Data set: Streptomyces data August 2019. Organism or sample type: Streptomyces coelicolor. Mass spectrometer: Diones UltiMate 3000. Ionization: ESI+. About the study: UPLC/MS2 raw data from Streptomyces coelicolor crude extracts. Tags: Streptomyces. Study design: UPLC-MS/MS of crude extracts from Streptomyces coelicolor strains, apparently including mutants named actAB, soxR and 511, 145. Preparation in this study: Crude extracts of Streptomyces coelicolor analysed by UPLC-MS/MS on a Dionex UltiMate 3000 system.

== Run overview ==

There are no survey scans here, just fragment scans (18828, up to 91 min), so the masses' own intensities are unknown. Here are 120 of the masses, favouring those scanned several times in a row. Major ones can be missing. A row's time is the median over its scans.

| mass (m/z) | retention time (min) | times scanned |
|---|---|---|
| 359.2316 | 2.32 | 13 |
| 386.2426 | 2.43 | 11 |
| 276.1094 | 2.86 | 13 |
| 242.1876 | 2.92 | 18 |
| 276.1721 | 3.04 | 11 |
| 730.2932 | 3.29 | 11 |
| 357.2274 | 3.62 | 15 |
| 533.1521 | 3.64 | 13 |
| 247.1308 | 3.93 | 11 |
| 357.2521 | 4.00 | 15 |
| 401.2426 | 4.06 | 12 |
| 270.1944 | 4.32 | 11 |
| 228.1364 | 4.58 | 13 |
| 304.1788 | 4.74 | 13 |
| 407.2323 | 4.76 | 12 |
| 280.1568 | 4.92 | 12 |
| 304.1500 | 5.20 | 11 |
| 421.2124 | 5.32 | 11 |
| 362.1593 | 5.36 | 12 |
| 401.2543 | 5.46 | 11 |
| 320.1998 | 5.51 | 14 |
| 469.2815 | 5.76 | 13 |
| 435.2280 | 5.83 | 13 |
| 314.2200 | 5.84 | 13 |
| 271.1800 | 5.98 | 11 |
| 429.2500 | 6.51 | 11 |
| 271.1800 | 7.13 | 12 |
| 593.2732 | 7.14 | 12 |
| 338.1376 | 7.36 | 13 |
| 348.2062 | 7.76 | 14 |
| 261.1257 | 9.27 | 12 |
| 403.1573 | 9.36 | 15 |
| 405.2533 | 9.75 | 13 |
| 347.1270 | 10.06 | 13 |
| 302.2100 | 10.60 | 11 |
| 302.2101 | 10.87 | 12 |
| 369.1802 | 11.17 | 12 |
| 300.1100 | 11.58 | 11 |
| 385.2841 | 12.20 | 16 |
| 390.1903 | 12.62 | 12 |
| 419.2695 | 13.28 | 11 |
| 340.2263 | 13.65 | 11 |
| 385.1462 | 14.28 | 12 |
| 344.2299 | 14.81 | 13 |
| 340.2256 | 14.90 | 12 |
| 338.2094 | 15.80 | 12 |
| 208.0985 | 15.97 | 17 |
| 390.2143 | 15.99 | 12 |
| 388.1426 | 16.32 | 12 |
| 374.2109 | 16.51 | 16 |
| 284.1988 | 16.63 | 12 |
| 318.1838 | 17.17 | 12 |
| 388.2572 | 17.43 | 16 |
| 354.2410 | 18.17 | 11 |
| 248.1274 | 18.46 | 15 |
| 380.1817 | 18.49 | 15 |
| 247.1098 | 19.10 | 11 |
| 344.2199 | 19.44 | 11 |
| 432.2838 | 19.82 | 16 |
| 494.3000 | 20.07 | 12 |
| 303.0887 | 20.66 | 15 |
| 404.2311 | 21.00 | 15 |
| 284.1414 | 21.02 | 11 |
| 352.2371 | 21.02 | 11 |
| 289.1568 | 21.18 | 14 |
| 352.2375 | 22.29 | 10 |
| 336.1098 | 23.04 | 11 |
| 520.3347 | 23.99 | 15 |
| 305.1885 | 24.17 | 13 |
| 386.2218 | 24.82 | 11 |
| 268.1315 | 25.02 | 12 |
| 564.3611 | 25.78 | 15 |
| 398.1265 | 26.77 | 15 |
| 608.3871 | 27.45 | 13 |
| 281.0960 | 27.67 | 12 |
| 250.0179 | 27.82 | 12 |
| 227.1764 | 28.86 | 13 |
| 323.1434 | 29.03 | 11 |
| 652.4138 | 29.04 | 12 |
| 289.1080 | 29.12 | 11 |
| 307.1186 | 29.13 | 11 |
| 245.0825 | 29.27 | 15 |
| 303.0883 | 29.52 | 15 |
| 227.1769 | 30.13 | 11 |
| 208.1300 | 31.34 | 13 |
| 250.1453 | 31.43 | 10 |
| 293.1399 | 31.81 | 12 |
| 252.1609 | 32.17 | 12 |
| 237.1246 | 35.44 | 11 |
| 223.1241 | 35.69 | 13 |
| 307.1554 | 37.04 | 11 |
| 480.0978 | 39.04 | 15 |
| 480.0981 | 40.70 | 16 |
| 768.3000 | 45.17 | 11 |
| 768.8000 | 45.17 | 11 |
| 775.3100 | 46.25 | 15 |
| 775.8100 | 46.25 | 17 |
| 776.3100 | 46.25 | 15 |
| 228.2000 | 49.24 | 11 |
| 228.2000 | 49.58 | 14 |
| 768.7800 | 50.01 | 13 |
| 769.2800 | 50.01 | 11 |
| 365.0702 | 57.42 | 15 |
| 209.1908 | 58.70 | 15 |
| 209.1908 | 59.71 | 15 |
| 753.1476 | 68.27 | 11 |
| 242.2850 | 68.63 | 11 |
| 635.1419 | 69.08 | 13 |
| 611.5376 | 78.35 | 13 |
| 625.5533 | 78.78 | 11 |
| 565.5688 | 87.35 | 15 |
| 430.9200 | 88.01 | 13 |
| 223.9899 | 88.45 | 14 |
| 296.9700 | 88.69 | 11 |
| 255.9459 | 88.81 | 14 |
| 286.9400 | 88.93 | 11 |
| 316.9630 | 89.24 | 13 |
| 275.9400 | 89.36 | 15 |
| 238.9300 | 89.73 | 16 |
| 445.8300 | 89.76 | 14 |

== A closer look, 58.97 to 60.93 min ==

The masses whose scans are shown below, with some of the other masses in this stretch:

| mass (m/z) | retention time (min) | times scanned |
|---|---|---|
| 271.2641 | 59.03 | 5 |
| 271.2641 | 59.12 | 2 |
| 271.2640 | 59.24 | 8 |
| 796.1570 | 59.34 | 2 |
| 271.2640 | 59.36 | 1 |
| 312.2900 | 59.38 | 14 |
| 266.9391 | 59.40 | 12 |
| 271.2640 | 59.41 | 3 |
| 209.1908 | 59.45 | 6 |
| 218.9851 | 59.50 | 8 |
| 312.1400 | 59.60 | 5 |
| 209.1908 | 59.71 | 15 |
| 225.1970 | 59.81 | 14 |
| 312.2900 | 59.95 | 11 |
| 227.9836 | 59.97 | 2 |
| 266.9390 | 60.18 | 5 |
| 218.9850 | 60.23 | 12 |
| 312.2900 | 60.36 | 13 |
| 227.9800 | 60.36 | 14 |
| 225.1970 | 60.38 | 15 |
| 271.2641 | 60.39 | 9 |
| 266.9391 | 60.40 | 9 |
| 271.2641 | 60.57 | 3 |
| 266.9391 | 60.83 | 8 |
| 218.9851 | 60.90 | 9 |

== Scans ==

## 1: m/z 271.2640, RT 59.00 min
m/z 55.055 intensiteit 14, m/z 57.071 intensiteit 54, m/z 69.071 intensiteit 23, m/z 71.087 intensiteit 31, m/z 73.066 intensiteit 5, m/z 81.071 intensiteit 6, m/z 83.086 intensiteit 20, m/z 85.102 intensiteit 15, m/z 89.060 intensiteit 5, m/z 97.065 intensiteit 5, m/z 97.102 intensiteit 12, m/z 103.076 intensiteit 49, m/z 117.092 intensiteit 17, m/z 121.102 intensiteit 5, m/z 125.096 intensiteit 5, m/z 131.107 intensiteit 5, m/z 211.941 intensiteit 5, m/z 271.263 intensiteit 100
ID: Level 4: C17H34O2 | [M+H]+.
Assigned peaks:
- 55.055 C4H7+
- 57.071 C4H9+
- 69.071 C5H9+
- 71.087 C5H11+
- 73.066 C4H9O+ loss of C13H26O
- 81.071 C6H9+
- 83.086 C6H11+ loss of C11H24O2
- 85.102 C6H13+ loss of C11H22O2
- 97.065 C6H9O+
- 97.102 C7H13+ loss of C10H22O2
- 103.076 C5H11O2+ loss of C12H24
- 117.092 C6H13O2+ loss of C11H22
- 121.102 C9H13+
- 125.096 C8H13O+
- 131.107 C7H15O2+ loss of C10H20
- 271.263 precursor

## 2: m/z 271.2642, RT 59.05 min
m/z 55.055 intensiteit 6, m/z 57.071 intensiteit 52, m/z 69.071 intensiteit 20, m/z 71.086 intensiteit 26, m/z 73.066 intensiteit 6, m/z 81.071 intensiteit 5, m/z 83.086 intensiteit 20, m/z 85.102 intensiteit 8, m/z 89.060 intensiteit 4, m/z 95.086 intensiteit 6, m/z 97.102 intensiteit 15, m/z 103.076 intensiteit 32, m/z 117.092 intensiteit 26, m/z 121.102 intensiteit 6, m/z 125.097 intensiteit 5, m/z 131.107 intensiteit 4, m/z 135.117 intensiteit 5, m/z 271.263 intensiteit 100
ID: Formula only (level 4): C17H34O2, [M+H]+.
Assigned peaks:
- 55.055 C4H7+
- 57.071 C4H9+
- 69.071 C5H9+
- 71.086 C5H11+
- 73.066 C4H9O+ loss of C13H26O
- 81.071 C6H9+
- 83.086 C6H11+ loss of C11H24O2
- 85.102 C6H13+ loss of C11H22O2
- 95.086 C7H11+
- 97.102 C7H13+ loss of C10H22O2
- 103.076 C5H11O2+ loss of C12H24
- 117.092 C6H13O2+ loss of C11H22
- 121.102 C9H13+
- 125.097 C8H13O+
- 131.107 C7H15O2+ loss of C10H20
- 135.117 C10H15+
- 271.263 precursor

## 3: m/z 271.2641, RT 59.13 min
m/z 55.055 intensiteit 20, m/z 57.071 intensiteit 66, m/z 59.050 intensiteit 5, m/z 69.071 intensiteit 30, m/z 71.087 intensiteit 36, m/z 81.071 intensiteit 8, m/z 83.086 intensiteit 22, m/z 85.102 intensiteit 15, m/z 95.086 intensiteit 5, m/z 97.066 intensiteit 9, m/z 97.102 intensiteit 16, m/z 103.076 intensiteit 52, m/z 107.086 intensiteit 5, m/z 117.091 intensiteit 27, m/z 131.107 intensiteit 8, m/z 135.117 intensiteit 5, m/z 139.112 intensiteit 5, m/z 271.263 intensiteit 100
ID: Ion C17H35O2+; neutral C17H34O2, RDBE 1; structure open.
Assigned peaks:
- 55.055 C4H7+
- 57.071 C4H9+
- 59.050 C3H7O+
- 69.071 C5H9+
- 71.087 C5H11+
- 81.071 C6H9+
- 83.086 C6H11+ loss of C11H24O2
- 85.102 C6H13+ loss of C11H22O2
- 95.086 C7H11+
- 97.066 C6H9O+
- 97.102 C7H13+ loss of C10H22O2
- 103.076 C5H11O2+ loss of C12H24
- 107.086 C8H11+
- 117.091 C6H13O2+ loss of C11H22
- 131.107 C7H15O2+ loss of C10H20
- 135.117 C10H15+
- 139.112 C9H15O+
- 271.263 precursor

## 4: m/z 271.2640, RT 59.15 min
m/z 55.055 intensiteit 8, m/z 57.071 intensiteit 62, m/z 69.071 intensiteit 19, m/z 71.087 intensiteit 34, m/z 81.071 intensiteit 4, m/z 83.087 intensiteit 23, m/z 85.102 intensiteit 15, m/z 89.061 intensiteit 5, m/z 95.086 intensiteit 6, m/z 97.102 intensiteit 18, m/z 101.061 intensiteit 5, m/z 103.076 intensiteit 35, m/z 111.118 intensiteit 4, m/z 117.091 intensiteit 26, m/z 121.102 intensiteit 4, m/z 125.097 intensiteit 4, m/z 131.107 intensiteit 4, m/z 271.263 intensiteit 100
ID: Formula C17H34O2 ([M+H]+), rings plus double bonds: 1. No structure assigned.
Assigned peaks:
- 55.055 C4H7+
- 57.071 C4H9+
- 69.071 C5H9+
- 71.087 C5H11+
- 81.071 C6H9+
- 83.087 C6H11+ loss of C11H24O2
- 85.102 C6H13+ loss of C11H22O2
- 95.086 C7H11+
- 97.102 C7H13+ loss of C10H22O2
- 101.061 C5H9O2+ loss of C12H26
- 103.076 C5H11O2+ loss of C12H24
- 111.118 C8H15+ loss of C9H20O2
- 117.091 C6H13O2+ loss of C11H22
- 121.102 C9H13+
- 125.097 C8H13O+
- 131.107 C7H15O2+ loss of C10H20
- 271.263 precursor

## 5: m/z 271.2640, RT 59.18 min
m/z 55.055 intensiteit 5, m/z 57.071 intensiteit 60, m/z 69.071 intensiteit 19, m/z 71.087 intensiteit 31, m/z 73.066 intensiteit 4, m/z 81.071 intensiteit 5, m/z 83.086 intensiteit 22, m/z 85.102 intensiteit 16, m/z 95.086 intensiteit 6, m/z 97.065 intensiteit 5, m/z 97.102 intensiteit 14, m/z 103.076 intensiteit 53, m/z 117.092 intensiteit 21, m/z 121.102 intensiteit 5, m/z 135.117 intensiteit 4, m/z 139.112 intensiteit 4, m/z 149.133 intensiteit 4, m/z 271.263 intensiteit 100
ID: Ion C17H35O2+; neutral C17H34O2, RDBE 1; structure open.
Assigned peaks:
- 55.055 C4H7+
- 57.071 C4H9+
- 69.071 C5H9+
- 71.087 C5H11+
- 73.066 C4H9O+ loss of C13H26O
- 81.071 C6H9+
- 83.086 C6H11+ loss of C11H24O2
- 85.102 C6H13+ loss of C11H22O2
- 95.086 C7H11+
- 97.065 C6H9O+
- 97.102 C7H13+ loss of C10H22O2
- 103.076 C5H11O2+ loss of C12H24
- 117.092 C6H13O2+ loss of C11H22
- 121.102 C9H13+
- 135.117 C10H15+
- 139.112 C9H15O+
- 149.133 C11H17+
- 271.263 precursor

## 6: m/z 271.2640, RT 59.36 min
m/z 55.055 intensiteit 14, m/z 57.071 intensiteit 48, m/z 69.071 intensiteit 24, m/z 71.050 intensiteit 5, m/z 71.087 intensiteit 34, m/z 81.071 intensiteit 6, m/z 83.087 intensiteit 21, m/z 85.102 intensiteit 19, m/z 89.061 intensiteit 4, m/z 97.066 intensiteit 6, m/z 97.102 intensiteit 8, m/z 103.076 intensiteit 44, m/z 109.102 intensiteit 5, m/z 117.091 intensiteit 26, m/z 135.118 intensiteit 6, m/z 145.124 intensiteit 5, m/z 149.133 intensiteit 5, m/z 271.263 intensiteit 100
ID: Ion C17H35O2+; neutral C17H34O2, RDBE 1; structure open.
Assigned peaks:
- 55.055 C4H7+
- 57.071 C4H9+
- 69.071 C5H9+
- 71.050 C4H7O+
- 71.087 C5H11+
- 81.071 C6H9+
- 83.087 C6H11+ loss of C11H24O2
- 85.102 C6H13+ loss of C11H22O2
- 97.066 C6H9O+
- 97.102 C7H13+ loss of C10H22O2
- 103.076 C5H11O2+ loss of C12H24
- 109.102 C8H13+
- 117.091 C6H13O2+ loss of C11H22
- 135.118 C10H15+
- 145.124 C8H17O2+ loss of C9H18
- 149.133 C11H17+
- 271.263 precursor

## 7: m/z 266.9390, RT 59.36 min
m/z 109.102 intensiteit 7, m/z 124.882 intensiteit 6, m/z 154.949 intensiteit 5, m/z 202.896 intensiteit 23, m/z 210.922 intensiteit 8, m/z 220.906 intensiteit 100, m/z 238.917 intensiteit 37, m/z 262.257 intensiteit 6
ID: Reads as inorganic or metal-containing ion. (p = 0.80)

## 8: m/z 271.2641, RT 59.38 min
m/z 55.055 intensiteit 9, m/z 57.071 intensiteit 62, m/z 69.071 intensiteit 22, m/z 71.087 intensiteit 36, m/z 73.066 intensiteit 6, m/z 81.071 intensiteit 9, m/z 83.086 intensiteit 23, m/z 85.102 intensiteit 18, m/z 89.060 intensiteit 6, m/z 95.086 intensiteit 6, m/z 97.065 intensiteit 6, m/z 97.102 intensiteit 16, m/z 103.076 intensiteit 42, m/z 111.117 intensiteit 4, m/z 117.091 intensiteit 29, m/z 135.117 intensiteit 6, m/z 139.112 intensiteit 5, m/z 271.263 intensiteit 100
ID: Best formula C17H34O2 as [M+H]+; not identified further.
Assigned peaks:
- 55.055 C4H7+
- 57.071 C4H9+
- 69.071 C5H9+
- 71.087 C5H11+
- 73.066 C4H9O+ loss of C13H26O
- 81.071 C6H9+
- 83.086 C6H11+ loss of C11H24O2
- 85.102 C6H13+ loss of C11H22O2
- 95.086 C7H11+
- 97.065 C6H9O+
- 97.102 C7H13+ loss of C10H22O2
- 103.076 C5H11O2+ loss of C12H24
- 111.117 C8H15+ loss of C9H20O2
- 117.091 C6H13O2+ loss of C11H22
- 135.117 C10H15+
- 139.112 C9H15O+
- 271.263 precursor

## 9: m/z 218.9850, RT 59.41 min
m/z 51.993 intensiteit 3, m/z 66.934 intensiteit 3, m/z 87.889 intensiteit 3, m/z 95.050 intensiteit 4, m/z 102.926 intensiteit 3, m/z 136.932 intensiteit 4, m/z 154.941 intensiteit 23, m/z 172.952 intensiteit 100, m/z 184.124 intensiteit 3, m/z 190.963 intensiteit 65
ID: Reads as inorganic or metal-containing ion. (p = 0.80)

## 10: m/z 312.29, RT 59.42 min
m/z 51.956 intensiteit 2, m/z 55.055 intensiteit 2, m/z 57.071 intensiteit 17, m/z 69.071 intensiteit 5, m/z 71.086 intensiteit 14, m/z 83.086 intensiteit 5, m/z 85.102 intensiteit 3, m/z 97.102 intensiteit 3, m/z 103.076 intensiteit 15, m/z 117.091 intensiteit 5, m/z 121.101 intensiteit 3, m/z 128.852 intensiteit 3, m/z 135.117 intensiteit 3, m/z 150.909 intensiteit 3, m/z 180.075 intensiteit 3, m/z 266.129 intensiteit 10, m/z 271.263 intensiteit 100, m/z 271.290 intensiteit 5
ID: Small ions: 83.086 C6H11+, 71.086 C5H11+, 57.071 C4H9+.

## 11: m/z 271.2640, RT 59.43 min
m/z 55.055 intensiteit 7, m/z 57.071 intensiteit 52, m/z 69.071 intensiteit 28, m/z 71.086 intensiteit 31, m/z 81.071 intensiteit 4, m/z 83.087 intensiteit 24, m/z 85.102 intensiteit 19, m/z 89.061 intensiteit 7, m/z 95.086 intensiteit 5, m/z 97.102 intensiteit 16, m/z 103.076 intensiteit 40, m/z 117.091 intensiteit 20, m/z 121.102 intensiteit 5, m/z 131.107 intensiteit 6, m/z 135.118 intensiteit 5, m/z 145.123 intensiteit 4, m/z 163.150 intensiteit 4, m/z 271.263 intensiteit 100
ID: Formula only (level 4): C17H34O2, [M+H]+.
Assigned peaks:
- 55.055 C4H7+
- 57.071 C4H9+
- 69.071 C5H9+
- 71.086 C5H11+
- 81.071 C6H9+
- 83.087 C6H11+ loss of C11H24O2
- 85.102 C6H13+ loss of C11H22O2
- 95.086 C7H11+
- 97.102 C7H13+ loss of C10H22O2
- 103.076 C5H11O2+ loss of C12H24
- 117.091 C6H13O2+ loss of C11H22
- 121.102 C9H13+
- 131.107 C7H15O2+ loss of C10H20
- 135.118 C10H15+
- 145.123 C8H17O2+ loss of C9H18
- 271.263 precursor

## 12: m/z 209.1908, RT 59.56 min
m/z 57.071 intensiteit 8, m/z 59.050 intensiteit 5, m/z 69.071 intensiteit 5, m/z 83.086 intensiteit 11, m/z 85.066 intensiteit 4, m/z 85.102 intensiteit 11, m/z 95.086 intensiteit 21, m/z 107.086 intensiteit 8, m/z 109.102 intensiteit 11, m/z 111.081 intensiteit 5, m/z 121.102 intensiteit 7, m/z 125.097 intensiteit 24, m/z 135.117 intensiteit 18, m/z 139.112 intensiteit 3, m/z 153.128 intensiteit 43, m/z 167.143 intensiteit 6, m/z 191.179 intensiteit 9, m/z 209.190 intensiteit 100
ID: Level 2: 2,4,7,9-Tetramethyl-5-decyne-4,7-diol | C14H26O2 | [M+H-H2O]+ | CC(C)CC(C)(O)C#CC(C)(O)CC(C)C.
Assigned peaks:
- 57.071 C4H9+ (piece *CC(C)C)
- 59.050 C3H7O+ loss of C11H18
- 69.071 C5H9+ loss of C9H16O
- 83.086 C6H11+ loss of C8H14O
- 85.066 C5H9O+ loss of C9H16
- 85.102 C6H13+ loss of C8H12O
- 95.086 C7H11+ loss of C7H14O
- 107.086 C8H11+ loss of C6H14O
- 109.102 C8H13+ loss of C6H12O
- 111.081 C7H11O+ loss of C7H14
- 121.102 C9H13+ loss of C5H12O
- 125.097 C8H13O+ (piece *C#CC(C)(O)CC(C)C)
- 135.117 C10H15+ loss of C4H10O
- 139.112 C9H15O+ loss of C5H10
- 153.128 C10H17O+ loss of C4H8
- 167.143 C11H19O+ loss of C3H6
- 191.179 C14H23+ loss of H2O
- 209.190 precursor

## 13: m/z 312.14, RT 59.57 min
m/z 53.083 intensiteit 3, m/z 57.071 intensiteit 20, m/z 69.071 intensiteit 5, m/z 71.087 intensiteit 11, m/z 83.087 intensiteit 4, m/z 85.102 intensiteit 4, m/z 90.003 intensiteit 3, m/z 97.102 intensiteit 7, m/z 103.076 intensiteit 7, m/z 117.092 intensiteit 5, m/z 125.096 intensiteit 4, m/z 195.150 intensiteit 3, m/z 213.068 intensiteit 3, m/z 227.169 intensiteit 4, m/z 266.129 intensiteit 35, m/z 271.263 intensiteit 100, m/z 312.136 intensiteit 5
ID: Small ions: 97.102 C7H13+, 71.087 C5H11+, 57.071 C4H9+.

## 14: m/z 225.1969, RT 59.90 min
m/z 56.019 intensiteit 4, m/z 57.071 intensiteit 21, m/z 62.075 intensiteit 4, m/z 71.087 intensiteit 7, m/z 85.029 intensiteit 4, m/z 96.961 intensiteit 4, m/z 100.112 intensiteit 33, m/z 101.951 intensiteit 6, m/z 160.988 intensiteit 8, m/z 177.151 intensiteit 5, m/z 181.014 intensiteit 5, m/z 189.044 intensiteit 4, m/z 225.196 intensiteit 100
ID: Small ions: 100.112 C6H14N+, 71.087 C5H11+, 57.071 C4H9+.

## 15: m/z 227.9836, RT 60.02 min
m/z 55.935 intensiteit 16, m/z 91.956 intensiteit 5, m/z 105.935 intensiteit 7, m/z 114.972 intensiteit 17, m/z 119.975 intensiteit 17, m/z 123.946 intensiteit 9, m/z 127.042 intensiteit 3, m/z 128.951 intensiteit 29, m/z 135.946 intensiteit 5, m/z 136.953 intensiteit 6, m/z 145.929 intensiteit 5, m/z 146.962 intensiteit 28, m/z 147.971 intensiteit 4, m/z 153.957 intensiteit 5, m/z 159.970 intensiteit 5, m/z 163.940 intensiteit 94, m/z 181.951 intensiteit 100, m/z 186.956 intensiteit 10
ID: Reads as inorganic or metal-containing ion. (p = 0.80)

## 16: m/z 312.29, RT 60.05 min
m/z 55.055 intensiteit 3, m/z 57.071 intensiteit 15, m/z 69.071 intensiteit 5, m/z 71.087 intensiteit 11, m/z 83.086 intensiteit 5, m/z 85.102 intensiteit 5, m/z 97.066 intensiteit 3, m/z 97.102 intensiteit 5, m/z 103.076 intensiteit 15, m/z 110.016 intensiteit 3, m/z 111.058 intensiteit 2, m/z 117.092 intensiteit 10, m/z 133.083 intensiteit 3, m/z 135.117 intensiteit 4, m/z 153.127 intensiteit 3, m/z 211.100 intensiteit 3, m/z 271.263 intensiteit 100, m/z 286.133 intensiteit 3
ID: Small ions: 85.102 C6H13+, 71.087 C5H11+, 69.071 C5H9+, 57.071 C4H9+.

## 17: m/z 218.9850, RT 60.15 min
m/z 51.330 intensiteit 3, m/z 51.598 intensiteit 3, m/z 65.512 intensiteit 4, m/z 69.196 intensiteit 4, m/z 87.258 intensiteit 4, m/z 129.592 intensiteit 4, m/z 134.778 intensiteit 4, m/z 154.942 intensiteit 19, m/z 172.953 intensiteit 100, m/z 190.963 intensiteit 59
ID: Reads as inorganic or metal-containing ion. (p = 0.80)

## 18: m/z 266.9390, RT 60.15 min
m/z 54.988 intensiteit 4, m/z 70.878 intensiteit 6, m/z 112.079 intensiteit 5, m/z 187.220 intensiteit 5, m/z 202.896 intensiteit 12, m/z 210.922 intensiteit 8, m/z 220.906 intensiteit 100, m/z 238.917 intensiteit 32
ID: Reads as inorganic or metal-containing ion. (p = 0.80)

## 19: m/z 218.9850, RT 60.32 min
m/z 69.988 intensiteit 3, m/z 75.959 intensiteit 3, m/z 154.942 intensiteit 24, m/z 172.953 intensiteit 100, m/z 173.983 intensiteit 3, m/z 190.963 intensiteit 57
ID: Reads as inorganic or metal-containing ion. (p = 0.80)

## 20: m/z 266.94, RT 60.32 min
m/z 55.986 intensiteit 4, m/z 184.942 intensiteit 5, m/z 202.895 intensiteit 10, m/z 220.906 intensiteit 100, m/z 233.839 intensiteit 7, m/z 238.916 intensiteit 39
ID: Reads as inorganic or metal-containing ion. (p = 0.80)

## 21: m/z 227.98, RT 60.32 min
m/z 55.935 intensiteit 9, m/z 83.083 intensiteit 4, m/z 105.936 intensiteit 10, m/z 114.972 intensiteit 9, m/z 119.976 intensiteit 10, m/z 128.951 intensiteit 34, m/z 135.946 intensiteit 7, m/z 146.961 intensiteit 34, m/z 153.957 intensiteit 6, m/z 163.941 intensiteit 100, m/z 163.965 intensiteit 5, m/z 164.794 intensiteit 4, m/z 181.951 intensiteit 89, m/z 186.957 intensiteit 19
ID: Reads as inorganic or metal-containing ion. (p = 0.80)

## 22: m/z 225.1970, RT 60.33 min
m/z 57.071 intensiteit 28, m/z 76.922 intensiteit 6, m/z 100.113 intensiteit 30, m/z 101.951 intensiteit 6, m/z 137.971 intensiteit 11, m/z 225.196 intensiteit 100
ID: Small ions: 100.113 C6H14N+, 57.071 C4H9+.

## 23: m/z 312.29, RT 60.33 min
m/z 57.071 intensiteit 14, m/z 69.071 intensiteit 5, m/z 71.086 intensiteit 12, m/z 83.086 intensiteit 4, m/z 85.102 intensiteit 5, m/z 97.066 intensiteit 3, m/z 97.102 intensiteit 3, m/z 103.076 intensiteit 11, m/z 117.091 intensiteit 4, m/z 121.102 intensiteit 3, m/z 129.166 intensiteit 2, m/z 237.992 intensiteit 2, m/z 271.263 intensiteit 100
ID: Small ions: 85.102 C6H13+, 71.086 C5H11+, 57.071 C4H9+.

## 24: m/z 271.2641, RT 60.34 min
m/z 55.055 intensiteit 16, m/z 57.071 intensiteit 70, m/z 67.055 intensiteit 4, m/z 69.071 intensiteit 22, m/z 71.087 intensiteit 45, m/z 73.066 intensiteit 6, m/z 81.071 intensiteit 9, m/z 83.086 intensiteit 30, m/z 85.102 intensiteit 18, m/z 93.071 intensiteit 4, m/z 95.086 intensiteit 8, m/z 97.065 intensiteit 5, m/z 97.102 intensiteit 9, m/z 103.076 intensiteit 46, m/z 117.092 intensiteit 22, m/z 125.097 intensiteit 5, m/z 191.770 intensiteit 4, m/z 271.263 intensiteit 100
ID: Small ions: 97.102 C7H13+, 85.102 C6H13+, 83.086 C6H11+, 71.087 C5H11+, 69.071 C5H9+, 67.055 C5H7+, 57.071 C4H9+, 55.055 C4H7+. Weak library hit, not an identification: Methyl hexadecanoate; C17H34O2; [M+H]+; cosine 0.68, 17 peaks.

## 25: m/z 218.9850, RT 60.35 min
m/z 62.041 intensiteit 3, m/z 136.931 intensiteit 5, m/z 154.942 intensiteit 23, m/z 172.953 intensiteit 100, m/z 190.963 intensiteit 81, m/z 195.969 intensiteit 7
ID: Reads as inorganic or metal-containing ion. (p = 0.80)

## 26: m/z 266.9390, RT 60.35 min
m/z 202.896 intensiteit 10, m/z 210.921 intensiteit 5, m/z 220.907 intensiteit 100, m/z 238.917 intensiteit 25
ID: Reads as inorganic or metal-containing ion. (p = 0.80)

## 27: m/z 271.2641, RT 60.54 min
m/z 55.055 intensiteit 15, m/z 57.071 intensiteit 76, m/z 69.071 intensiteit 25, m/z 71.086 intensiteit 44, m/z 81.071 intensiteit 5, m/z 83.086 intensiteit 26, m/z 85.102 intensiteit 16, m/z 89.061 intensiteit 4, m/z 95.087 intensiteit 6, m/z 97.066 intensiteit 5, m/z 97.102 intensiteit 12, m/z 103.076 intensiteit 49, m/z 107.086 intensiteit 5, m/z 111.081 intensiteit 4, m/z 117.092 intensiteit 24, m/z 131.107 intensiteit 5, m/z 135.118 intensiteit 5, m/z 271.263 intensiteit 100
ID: Small ions: 97.102 C7H13+, 89.061 C4H9O2+, 85.102 C6H13+, 83.086 C6H11+, 71.086 C5H11+, 69.071 C5H9+, 57.071 C4H9+, 55.055 C4H7+.

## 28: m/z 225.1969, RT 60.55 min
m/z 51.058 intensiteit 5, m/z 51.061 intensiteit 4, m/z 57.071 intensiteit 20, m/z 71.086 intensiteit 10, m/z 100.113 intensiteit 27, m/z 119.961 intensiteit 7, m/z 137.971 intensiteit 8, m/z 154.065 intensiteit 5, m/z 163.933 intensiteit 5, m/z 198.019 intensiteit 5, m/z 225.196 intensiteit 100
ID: Small ions: 100.113 C6H14N+, 71.086 C5H11+, 57.071 C4H9+.

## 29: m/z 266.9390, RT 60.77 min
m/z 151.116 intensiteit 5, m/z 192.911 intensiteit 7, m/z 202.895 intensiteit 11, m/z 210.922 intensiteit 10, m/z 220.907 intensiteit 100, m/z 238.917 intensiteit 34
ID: Reads as inorganic or metal-containing ion. (p = 0.80)

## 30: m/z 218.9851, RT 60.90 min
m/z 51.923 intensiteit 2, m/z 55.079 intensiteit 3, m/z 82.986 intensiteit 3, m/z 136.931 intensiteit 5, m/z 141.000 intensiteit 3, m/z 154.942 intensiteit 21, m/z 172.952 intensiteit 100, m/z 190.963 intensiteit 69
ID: Reads as inorganic or metal-containing ion. (p = 0.80)

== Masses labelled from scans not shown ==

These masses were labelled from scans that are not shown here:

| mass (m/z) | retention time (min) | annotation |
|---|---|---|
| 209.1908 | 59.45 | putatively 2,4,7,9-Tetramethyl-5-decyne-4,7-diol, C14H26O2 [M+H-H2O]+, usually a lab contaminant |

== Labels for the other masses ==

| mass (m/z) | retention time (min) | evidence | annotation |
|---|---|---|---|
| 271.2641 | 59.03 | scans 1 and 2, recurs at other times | probably C17H34O2 [M+H]+ (perhaps background, or a peak's tail) |
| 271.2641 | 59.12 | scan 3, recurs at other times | C17H35O2+ (perhaps background, or a peak's tail) |
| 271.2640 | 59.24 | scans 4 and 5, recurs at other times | probably C17H34O2 [M+H]+ (perhaps background, or a peak's tail) |
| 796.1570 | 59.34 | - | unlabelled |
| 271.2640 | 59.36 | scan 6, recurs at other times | C17H35O2+ (perhaps background, or a peak's tail) |
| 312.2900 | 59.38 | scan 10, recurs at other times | unlabelled (perhaps background, or a peak's tail) |
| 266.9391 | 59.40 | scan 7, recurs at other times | probably an inorganic or metal-containing ion (perhaps background, or a peak's tail) |
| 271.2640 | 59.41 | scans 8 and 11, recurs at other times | probably C17H34O2 [M+H]+ (perhaps background, or a peak's tail) |
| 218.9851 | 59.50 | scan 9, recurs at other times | probably an inorganic or metal-containing ion (perhaps background, or a peak's tail) |
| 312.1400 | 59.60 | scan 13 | unlabelled |
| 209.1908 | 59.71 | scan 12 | putatively 2,4,7,9-Tetramethyl-5-decyne-4,7-diol, C14H26O2 [M+H-H2O]+, usually a lab contaminant |
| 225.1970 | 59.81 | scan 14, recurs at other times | unlabelled (perhaps background, or a peak's tail) |
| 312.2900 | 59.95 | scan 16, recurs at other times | unlabelled (perhaps background, or a peak's tail) |
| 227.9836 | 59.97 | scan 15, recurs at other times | probably an inorganic or metal-containing ion (perhaps background, or a peak's tail) |
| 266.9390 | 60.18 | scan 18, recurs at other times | probably an inorganic or metal-containing ion (perhaps background, or a peak's tail) |
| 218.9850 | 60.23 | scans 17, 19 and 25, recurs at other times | probably an inorganic or metal-containing ion (perhaps background, or a peak's tail) |
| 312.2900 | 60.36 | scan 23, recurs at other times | unlabelled (perhaps background, or a peak's tail) |
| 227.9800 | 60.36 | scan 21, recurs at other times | probably an inorganic or metal-containing ion (perhaps background, or a peak's tail) |
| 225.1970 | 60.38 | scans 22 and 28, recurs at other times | unlabelled (perhaps background, or a peak's tail) |
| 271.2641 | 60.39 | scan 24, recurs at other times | unlabelled (perhaps background, or a peak's tail) |
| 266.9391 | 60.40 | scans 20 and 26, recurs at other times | probably an inorganic or metal-containing ion (perhaps background, or a peak's tail) |
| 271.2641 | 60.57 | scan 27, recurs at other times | unlabelled (perhaps background, or a peak's tail) |
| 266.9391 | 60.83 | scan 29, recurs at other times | probably an inorganic or metal-containing ion (perhaps background, or a peak's tail) |
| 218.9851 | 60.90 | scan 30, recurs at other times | probably an inorganic or metal-containing ion (perhaps background, or a peak's tail) |